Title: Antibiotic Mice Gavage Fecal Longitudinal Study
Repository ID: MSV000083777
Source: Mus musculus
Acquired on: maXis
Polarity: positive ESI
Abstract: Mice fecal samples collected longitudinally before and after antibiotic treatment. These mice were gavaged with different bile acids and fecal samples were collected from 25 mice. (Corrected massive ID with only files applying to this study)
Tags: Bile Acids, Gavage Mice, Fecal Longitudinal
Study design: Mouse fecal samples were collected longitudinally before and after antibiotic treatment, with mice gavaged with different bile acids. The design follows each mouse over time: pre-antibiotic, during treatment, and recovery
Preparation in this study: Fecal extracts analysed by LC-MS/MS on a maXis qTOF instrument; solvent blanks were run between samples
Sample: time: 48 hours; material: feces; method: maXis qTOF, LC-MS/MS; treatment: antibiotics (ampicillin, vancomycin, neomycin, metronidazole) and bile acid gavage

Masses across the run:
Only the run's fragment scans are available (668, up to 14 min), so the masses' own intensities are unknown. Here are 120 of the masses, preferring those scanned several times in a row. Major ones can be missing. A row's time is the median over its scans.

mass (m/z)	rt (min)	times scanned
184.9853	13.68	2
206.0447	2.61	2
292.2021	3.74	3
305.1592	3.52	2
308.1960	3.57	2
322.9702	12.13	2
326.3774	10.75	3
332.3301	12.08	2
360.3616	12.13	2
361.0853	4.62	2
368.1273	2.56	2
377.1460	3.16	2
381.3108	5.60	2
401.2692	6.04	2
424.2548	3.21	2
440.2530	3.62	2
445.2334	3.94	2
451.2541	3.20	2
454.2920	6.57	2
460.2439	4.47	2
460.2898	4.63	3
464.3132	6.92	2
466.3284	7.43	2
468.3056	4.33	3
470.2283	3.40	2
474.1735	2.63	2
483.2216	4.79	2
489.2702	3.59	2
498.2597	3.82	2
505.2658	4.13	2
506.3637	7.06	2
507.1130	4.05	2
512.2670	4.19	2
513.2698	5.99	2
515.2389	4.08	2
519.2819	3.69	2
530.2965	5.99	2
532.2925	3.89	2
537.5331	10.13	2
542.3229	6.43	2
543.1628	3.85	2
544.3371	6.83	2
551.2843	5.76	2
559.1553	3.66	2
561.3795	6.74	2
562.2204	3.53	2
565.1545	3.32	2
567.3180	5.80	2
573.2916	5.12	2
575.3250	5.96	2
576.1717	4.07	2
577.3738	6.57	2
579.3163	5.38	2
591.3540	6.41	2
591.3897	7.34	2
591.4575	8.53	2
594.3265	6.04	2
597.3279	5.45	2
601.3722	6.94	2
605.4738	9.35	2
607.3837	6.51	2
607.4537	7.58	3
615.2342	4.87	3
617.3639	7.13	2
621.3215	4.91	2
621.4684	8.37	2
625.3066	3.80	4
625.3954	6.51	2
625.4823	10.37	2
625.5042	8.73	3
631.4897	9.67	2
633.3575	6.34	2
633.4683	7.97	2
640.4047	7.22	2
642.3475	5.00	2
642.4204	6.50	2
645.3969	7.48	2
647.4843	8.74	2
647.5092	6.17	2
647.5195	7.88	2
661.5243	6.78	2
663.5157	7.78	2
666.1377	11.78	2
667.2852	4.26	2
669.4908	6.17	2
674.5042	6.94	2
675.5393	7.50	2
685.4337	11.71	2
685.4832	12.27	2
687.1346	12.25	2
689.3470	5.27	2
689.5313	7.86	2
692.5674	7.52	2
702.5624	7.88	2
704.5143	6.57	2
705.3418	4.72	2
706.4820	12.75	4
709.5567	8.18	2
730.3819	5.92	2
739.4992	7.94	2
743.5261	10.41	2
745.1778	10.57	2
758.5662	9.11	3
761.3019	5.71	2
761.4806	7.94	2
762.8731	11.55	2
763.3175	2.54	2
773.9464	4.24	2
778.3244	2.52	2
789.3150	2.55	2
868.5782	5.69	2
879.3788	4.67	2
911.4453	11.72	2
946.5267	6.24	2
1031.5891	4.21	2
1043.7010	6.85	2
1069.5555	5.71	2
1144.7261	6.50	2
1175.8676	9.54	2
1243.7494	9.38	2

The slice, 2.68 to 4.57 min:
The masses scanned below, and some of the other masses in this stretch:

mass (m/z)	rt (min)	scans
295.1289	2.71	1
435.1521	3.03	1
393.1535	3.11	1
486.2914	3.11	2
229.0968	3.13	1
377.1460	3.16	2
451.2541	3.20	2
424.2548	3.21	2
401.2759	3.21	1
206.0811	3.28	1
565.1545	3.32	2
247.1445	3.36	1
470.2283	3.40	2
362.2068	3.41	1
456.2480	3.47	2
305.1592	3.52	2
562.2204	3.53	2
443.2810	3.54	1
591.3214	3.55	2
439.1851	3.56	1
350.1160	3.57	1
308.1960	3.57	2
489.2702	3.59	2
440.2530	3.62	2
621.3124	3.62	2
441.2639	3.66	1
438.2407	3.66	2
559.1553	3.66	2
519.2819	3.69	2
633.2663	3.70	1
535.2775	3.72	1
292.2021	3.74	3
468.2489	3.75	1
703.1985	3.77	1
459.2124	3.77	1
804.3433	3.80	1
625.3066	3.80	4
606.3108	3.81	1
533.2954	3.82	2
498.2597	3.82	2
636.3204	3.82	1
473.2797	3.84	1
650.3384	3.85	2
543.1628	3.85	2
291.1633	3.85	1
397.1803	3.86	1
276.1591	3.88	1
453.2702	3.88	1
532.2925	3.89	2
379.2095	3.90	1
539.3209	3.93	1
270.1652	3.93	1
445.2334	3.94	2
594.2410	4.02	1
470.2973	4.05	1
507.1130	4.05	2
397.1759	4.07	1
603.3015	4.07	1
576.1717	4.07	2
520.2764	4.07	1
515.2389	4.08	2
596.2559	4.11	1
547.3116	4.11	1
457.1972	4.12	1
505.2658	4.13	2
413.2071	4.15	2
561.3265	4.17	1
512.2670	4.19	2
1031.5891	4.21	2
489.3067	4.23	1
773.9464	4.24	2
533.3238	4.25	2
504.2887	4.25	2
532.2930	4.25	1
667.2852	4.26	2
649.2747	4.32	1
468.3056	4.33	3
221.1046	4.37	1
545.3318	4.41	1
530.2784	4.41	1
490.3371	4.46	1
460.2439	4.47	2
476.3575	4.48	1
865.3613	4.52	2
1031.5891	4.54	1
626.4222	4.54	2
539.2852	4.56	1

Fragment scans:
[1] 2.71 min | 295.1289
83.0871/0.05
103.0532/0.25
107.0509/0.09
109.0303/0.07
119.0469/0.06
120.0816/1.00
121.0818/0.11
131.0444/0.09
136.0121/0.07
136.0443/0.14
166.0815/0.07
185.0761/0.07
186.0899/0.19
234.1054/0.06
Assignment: Ion C14H19N2O5+, likely [M+H]+ of C14H18N2O5; structure open.

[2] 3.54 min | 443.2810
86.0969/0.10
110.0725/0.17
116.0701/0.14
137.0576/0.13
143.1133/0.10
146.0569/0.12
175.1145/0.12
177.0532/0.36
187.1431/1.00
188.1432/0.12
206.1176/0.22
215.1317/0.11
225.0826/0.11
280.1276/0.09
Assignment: Fragments with one fitting formula: 116.0701 C5H10NO2+, 86.0969 C5H12N+. No formula scored well. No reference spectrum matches.

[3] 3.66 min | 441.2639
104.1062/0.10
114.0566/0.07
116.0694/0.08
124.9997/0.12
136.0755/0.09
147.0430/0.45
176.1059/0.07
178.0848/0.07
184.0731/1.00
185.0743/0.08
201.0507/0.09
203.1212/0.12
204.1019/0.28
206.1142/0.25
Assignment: Fragments with one fitting formula: 136.0755 C8H10NO+, 116.0694 C5H10NO2+, 104.1062 C5H14NO+. No formula scored well. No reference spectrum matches.

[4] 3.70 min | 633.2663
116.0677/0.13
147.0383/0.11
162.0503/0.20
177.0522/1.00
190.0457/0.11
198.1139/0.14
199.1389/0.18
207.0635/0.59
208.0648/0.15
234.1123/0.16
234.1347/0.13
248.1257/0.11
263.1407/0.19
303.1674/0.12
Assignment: The ion is C31H41N2O12+. A better scan would help confirm this.

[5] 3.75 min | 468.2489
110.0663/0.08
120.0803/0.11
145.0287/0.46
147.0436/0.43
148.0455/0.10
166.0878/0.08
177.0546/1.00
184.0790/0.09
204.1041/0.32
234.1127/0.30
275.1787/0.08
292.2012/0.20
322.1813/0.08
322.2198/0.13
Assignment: Assigned product ions: 292.2012 C16H26N3O2+, 234.1127 C13H16NO3+, 177.0546 C10H9O3+, 147.0436 C9H7O2+, 145.0287 C9H5O2+, 120.0803 C8H10N+. Tentatively COc1cc(C=CC(=O)NCCCCNCCCNC(=O)C=Cc2ccc(O)cc2)ccc1O or a related isomer (C26H33N3O5, [M+H]+). Estimated probability 0.52.
Possible structures for C26H33N3O5 [M+H]+ (probability): COc1cc(C=CC(=O)NCCCCNCCCNC(=O)C=Cc2ccc(O)cc2)ccc1O: 0.06; COc1cc(C=CC(=O)NCCCNCCCCNC(=O)C=Cc2ccc(O)cc2)ccc1O: 0.05; COc1cc(C=CC(=O)N(CCCCN)CCCNC(=O)C=Cc2ccc(O)cc2)ccc1O: 0.04; COc1cc(C=CC(=O)N(CCCN)CCCCNC(=O)C=Cc2ccc(O)cc2)ccc1O: 0.04; COc1cc(C=CC(=O)NCCCN(CCCCN)C(=O)C=Cc2ccc(O)cc2)ccc1O: 0.03; none of these: 0.78

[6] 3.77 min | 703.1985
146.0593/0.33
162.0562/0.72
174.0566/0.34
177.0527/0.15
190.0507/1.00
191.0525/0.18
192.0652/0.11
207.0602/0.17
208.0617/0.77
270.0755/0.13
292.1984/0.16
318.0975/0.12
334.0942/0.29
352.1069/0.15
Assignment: Candidate ion formulas, none certain: C30H35ClF3N4O10+ 1.00. The first would be C30H34ClF3N4O10 as [M+H]+. If C30H35ClF3N4O10+: assigned product ions: 208.0617 C7H11FNO5+, 162.0562 C6H9FNO3+. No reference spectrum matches.

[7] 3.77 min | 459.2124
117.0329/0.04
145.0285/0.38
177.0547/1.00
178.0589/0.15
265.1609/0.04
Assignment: Assigned product ions: 177.0547 C10H9O3+, 145.0285 C9H5O2+, 117.0329 C8H5O+. Tentative composition C24H31N2O7+. Estimated probability 0.50.

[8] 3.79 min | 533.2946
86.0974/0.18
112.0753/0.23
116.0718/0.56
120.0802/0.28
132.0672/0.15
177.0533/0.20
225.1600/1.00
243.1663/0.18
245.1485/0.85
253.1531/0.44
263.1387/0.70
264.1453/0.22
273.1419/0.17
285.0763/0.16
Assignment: Assigned ions: 263.1387 C14H19N2O3+, 253.1531 C13H21N2O3+, 245.1485 C11H21N2O4+, 225.1600 C12H21N2O2+. Tentative composition C27H41N4O7+. Estimated probability 0.73.

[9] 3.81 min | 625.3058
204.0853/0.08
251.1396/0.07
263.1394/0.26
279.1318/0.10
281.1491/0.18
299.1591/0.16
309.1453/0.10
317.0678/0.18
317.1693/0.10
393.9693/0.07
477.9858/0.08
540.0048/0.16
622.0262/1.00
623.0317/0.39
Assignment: Assigned product ions: 299.1591 C14H23N2O5+, 281.1491 C14H21N2O4+. Ion C29H45N4O11+, likely [M+H]+ of C29H44N4O11; structure open. Some main peaks are unassigned, so the spectrum may be mixed.

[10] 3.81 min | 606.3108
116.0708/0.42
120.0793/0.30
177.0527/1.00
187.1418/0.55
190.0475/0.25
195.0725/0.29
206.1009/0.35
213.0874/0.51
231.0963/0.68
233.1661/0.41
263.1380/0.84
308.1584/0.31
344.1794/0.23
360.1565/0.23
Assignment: Ion C29H44N5O9+, likely [M+H]+ of C29H43N5O9; structure open. A better scan would help confirm this. Estimated probability 0.91.

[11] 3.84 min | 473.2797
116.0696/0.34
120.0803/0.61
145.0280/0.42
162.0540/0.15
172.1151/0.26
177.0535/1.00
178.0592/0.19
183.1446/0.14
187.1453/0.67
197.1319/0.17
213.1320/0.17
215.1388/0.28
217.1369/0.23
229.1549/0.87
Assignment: Fragments with one fitting formula: 120.0803 C8H10N+, 116.0696 C5H10NO2+. No formula scored well. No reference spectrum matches.

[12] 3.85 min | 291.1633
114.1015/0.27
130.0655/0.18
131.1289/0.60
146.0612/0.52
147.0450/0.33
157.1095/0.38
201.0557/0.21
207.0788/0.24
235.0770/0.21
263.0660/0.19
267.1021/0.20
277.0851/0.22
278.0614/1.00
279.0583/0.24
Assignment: Fragments with one fitting formula: 131.1289 C5H15N4+, 130.0655 C9H8N+, 114.1015 C5H12N3+. No formula scored well. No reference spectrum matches.

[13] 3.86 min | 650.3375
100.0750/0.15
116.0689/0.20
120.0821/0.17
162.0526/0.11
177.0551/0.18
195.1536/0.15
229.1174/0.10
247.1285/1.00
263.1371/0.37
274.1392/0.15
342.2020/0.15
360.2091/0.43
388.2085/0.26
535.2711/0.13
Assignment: Assigned ions: 360.2091 C11H30N5O8+, 342.2020 C16H28N3O5+, 274.1392 C11H20N3O5+, 263.1371 C14H19N2O3+, 247.1285 C10H19N2O5+, 100.0750 C5H10NO+. Ion C31H48N5O10+, likely [M+H]+ of C31H47N5O10; structure open. Estimated probability 0.77. Class: Carboxylic acids and derivatives.

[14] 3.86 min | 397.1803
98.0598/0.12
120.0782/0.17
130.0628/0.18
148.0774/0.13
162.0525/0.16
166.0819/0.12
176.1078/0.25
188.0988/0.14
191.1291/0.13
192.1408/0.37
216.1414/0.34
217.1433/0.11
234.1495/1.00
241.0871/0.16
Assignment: Tentative composition C19H29N2O5S+. A better scan would help confirm this.

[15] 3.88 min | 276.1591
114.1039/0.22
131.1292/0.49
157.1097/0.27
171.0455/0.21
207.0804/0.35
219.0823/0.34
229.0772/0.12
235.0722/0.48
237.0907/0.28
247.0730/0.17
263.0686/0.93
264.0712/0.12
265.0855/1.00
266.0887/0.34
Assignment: Fragments with one fitting formula: 131.1292 C5H15N4+. No formula scored well. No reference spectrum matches.

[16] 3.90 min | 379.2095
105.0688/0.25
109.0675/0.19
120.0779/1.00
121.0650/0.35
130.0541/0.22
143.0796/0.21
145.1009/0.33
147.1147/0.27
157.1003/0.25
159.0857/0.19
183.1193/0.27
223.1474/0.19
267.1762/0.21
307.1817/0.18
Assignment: The ion is C21H31O6+. A better scan would help confirm this. Some main peaks are unassigned, so the spectrum may be mixed.

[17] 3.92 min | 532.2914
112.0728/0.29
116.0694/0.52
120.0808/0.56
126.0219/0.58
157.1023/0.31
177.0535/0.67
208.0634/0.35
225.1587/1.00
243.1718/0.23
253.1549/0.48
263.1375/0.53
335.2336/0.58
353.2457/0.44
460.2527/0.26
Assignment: Tentative composition C26H46NO8S+. A better scan would help confirm this.

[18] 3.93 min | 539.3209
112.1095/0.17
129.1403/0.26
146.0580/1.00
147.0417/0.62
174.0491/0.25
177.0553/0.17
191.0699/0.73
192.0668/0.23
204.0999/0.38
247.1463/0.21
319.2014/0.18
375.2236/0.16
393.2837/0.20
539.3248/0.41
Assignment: Ion C30H43N4O5+, likely [M+H]+ of C30H42N4O5; structure open. A better scan would help confirm this. Estimated probability 0.77.
Possible structures for C30H42N4O5 [M+H]+ (probability): COc1ccc(C=CC(=O)N2CCCCNCCCNC(c3ccc(O)cc3)CC(=O)NCCC2)cc1OC (in silico): 0.10; none of these: 0.90

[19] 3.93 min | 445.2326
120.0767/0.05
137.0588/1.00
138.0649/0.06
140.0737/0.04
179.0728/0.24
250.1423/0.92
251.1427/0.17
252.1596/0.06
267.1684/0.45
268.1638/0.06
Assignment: Peaks explained: 267.1684 C14H23N2O3+, 252.1596 C14H22NO3+, 250.1423 C14H20NO3+, 137.0588 C8H9O2+. [M+H]+ of C24H32N2O6; best candidate, uncertain: JBIR-94, COc1cc(CCC(=O)NCCCCNC(=O)CCc2ccc(O)c(OC)c2)ccc1O. Estimated probability 0.59. Class: Phenols.
Possible structures for C24H32N2O6 [M+H]+ (probability): JBIR-94, COc1cc(CCC(=O)NCCCCNC(=O)CCc2ccc(O)c(OC)c2)ccc1O: 0.59; COc1ccc(CCC(=O)NCCCCNC(=O)CCc2ccc(OC)c(O)c2)cc1O (in silico): 0.03; none of these: 0.38

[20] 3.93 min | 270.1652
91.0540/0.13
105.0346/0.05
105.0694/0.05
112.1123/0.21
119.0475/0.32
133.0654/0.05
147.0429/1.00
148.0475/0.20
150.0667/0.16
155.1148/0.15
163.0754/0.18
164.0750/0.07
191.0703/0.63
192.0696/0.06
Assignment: Fragments with one fitting formula: 112.1123 C7H14N+, 91.0540 C7H7+. No formula scored well. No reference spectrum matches.

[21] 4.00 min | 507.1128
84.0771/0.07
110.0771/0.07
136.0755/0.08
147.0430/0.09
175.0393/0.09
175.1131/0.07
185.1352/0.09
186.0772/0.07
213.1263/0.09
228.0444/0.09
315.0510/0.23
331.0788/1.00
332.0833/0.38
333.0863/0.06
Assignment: Neutral losses: C6H8O6 to 331.0788. Peaks explained: 331.0788 C17H15O7+, 147.0430 C9H7O2+. Ion C23H23O13+, likely [M+H]+ of C23H22O13; structure open. Estimated probability 0.83. Class: Flavonoids.
Possible structures for C23H22O13 [M+H]+ (probability): 7-GlcA tricin, COc1cc(-c2cc(=O)c3c(O)cc(OC4OC(C(=O)O)C(O)C(O)C4O)cc3o2)cc(OC)c1O: 0.16; COc1cc(-c2cc(=O)c3c(O)cc(OC4OC(C(=O)O)C(O)C(O)C4O)cc3o2)cc(O)c1OC: 0.04; none of these: 0.80

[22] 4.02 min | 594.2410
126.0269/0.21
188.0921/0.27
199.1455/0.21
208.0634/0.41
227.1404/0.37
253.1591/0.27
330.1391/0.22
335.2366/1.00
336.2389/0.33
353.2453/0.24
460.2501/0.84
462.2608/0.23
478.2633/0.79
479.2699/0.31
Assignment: Assigned product ions: 353.2453 C24H33O2+, 335.2366 C24H31O+, 208.0634 C7H14NO4S+. Ion C26H44NO10S2+, likely [M+H]+ of C26H43NO10S2; structure open. Estimated probability 0.81. Class: Steroids and steroid derivatives.
Possible structures for C26H43NO10S2 [M+H]+ (probability): CC(CCC(=O)NCCS(=O)(=O)O)C1CCC2C3C(=O)CC4CC(OS(=O)(=O)O)CCC4(C)C3CC(O)C12C (in silico): 0.04; CC(CCC(=O)NCCS(=O)(=O)O)C1CCC2C3C(OS(=O)(=O)O)CC4CC(=O)CCC4(C)C3CC(O)C12C (in silico): 0.03; CC(CCC(=O)NCCS(=O)(=O)O)C1CCC2C3C(O)CC4CC(=O)CCC4(C)C3CC(OS(=O)(=O)O)C12C (in silico): 0.03; none of these: 0.90

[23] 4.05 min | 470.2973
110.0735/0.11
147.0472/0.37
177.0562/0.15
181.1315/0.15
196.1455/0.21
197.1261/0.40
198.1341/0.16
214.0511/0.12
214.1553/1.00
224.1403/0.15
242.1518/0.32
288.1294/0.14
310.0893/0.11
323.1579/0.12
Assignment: Tentative composition C22H40N5O6+. A better scan would help confirm this. Estimated probability 0.79.
Possible structures for C22H39N5O6 [M+H]+ (probability): Gln-Leu-Leu-Pro, CC(C)CC(NC(=O)C(N)CCC(N)=O)C(=O)NC(CC(C)C)C(=O)N1CCCC1C(=O)O: 0.16; none of these: 0.84

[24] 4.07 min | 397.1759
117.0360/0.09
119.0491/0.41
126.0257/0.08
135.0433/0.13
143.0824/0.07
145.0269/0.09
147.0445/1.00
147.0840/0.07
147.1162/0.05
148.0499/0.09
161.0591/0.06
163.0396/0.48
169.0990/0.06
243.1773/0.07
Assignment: Fragments: 161.0591 C10H9O2+, 147.0445 C9H7O2+, 135.0433 C8H7O2+, 119.0491 C8H7O+. Ion C22H25N2O5+, likely [M+H]+ of C22H24N2O5; structure open. Estimated probability 0.78.
Possible structures for C22H24N2O5 [M+H]+ (probability): O=C(C=Cc1ccc(O)cc1)NCCCCNC(=O)C=Cc1ccc(O)c(O)c1: 0.39; none of these: 0.61

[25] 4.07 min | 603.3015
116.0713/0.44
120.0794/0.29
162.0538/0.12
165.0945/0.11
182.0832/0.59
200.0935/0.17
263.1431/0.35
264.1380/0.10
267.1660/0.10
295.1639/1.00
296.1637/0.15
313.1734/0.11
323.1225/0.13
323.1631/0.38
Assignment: Fragments: 323.1631 C21H23O3+, 323.1225 C15H19N2O6+, 296.1637 C19H22NO2+, 295.1639 C15H23N2O4+, 263.1431 C19H19O+, 120.0794 C8H10N+. Ion C30H43N4O9+, likely [M+H]+ of C30H42N4O9; structure open. Estimated probability 0.86. Class: Carboxylic acids and derivatives.

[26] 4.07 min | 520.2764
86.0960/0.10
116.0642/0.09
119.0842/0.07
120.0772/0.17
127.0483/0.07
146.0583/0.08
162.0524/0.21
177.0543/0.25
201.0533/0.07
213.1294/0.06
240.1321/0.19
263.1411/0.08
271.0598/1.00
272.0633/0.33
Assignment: Fragments with one fitting formula: 86.0960 C5H12N+. No formula scored well. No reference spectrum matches.

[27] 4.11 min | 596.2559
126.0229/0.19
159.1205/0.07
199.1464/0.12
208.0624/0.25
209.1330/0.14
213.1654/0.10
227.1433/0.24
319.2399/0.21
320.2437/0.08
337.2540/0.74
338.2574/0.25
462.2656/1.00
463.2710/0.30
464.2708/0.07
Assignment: Peaks explained: 337.2540 C21H37OS+, 227.1433 C16H19O+, 208.0624 C7H14NO4S+. The ion is C26H46NO10S2+.

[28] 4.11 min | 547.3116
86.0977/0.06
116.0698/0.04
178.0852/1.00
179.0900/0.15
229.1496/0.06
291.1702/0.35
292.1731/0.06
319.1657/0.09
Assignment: Assigned ions: 291.1702 C16H23N2O3+, 178.0852 C10H12NO2+, 116.0698 C5H10NO2+. Ion C28H43N4O7+, likely [M+H]+ of C28H42N4O7; structure open. Estimated probability 0.78.

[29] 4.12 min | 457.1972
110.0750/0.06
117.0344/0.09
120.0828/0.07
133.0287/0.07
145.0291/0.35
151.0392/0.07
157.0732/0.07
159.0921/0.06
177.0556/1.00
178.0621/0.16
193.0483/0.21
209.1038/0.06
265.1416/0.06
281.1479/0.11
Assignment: Ion C24H29N2O7+, likely [M+H]+ of C24H28N2O7; structure open.

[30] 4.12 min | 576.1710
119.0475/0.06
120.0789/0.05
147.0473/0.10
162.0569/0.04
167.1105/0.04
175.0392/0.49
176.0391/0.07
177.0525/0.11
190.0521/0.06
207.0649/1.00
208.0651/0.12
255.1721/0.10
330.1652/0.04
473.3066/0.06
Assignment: Tentative composition C27H30NO13+. A better scan would help confirm this. Estimated probability 0.84.

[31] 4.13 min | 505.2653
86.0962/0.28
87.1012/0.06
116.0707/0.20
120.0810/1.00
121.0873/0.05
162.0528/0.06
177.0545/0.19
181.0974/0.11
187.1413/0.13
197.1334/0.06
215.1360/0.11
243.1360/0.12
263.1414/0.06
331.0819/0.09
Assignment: Tentative composition C25H37N4O7+. Estimated probability 0.56.

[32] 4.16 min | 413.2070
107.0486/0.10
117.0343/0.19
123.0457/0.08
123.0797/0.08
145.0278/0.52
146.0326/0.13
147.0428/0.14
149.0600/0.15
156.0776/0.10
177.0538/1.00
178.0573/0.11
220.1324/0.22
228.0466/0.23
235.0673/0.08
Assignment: Fragments: 220.1324 C13H18NO2+, 177.0538 C10H9O3+, 149.0600 C9H9O2+, 147.0428 C9H7O2+, 145.0278 C9H5O2+, 107.0486 C7H7O+. Ion C23H29N2O5+, likely [M+H]+ of C23H28N2O5; structure open. Estimated probability 0.83.
Possible structures for C23H28N2O5 [M+H]+ (probability): COc1cc(C=CC(=O)NCCCCNC(=O)CCc2ccc(O)cc2)ccc1O (in silico): 0.12; none of these: 0.88

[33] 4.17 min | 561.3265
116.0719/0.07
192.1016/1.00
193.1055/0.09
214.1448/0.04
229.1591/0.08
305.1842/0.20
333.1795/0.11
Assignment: Assigned product ions: 305.1842 C17H25N2O3+, 192.1016 C11H14NO2+. Ion C29H45N4O7+, likely [M+H]+ of C29H44N4O7; structure open. Estimated probability 0.89.

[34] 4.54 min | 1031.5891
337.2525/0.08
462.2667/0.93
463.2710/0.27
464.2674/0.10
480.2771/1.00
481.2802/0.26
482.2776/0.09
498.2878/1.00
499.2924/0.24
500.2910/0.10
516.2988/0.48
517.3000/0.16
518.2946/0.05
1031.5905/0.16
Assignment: The ion is C52H91N2O14S2+. Estimated probability 1.00. Class: Steroids and steroid derivatives.

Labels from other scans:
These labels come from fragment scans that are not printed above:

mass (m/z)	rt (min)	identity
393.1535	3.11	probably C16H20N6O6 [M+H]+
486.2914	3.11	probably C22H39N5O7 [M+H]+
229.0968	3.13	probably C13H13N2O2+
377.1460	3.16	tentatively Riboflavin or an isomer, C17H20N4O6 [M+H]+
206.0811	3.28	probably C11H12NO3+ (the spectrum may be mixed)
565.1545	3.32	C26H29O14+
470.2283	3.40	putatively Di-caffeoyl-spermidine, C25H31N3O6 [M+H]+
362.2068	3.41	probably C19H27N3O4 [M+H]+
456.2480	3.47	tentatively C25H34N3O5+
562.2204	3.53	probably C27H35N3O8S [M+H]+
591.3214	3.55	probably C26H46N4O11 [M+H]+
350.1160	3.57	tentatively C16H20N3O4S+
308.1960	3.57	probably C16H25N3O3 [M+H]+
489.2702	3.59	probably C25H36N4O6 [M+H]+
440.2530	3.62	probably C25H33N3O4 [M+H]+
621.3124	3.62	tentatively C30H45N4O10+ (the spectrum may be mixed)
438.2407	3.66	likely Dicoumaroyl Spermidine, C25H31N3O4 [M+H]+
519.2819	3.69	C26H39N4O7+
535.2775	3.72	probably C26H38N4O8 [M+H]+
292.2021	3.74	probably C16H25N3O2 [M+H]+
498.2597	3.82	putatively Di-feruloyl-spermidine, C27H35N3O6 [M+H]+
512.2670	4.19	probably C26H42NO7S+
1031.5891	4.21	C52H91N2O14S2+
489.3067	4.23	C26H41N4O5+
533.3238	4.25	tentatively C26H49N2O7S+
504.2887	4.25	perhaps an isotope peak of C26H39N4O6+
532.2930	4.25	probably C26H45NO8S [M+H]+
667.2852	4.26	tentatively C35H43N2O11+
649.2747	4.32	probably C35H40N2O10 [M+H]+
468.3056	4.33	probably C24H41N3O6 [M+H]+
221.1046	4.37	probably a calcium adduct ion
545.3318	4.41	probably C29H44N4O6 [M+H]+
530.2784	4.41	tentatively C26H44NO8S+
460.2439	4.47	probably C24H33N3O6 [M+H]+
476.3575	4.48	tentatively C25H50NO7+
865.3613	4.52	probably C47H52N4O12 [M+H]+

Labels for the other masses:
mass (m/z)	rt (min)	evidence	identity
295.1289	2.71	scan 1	probably C14H18N2O5 [M+H]+
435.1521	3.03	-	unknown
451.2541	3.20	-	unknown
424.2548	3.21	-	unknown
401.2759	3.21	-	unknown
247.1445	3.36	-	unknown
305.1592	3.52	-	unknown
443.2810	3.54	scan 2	unknown
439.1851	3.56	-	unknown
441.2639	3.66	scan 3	unknown
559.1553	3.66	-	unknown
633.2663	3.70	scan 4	probably C31H41N2O12+
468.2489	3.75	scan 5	tentatively COc1cc(C=CC(=O)NCCCCNCCCNC(=O)C=Cc2ccc(O)cc2)ccc1O or an isomer, C26H33N3O5 [M+H]+
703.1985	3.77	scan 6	unknown
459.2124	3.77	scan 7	tentatively C24H31N2O7+
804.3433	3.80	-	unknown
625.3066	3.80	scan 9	probably C29H44N4O11 [M+H]+ (the spectrum may be mixed)
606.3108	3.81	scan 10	probably C29H43N5O9 [M+H]+
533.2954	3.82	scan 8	tentatively C27H41N4O7+
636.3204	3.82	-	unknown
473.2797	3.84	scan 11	unknown
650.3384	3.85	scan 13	probably C31H47N5O10 [M+H]+
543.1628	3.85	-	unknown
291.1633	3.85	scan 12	unknown
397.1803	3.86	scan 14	tentatively C19H29N2O5S+
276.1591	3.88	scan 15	unknown
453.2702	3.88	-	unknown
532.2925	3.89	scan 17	tentatively C26H46NO8S+
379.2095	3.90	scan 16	probably C21H31O6+ (the spectrum may be mixed)
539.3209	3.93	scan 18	probably C30H42N4O5 [M+H]+
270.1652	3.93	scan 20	unknown
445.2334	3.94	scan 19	tentatively JBIR-94, C24H32N2O6 [M+H]+
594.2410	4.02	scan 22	probably C26H43NO10S2 [M+H]+
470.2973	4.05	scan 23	tentatively C22H40N5O6+
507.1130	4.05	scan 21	probably C23H22O13 [M+H]+
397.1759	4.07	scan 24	probably C22H24N2O5 [M+H]+
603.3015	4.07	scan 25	probably C30H42N4O9 [M+H]+
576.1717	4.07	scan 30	tentatively C27H30NO13+
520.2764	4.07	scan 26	unknown
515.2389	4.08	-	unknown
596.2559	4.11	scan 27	probably C26H46NO10S2+
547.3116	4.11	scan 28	probably C28H42N4O7 [M+H]+
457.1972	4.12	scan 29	probably C24H28N2O7 [M+H]+
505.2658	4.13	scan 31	tentatively C25H37N4O7+
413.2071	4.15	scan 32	probably C23H28N2O5 [M+H]+
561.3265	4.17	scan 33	probably C29H44N4O7 [M+H]+
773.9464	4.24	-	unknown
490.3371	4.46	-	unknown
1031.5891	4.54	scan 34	C52H91N2O14S2+
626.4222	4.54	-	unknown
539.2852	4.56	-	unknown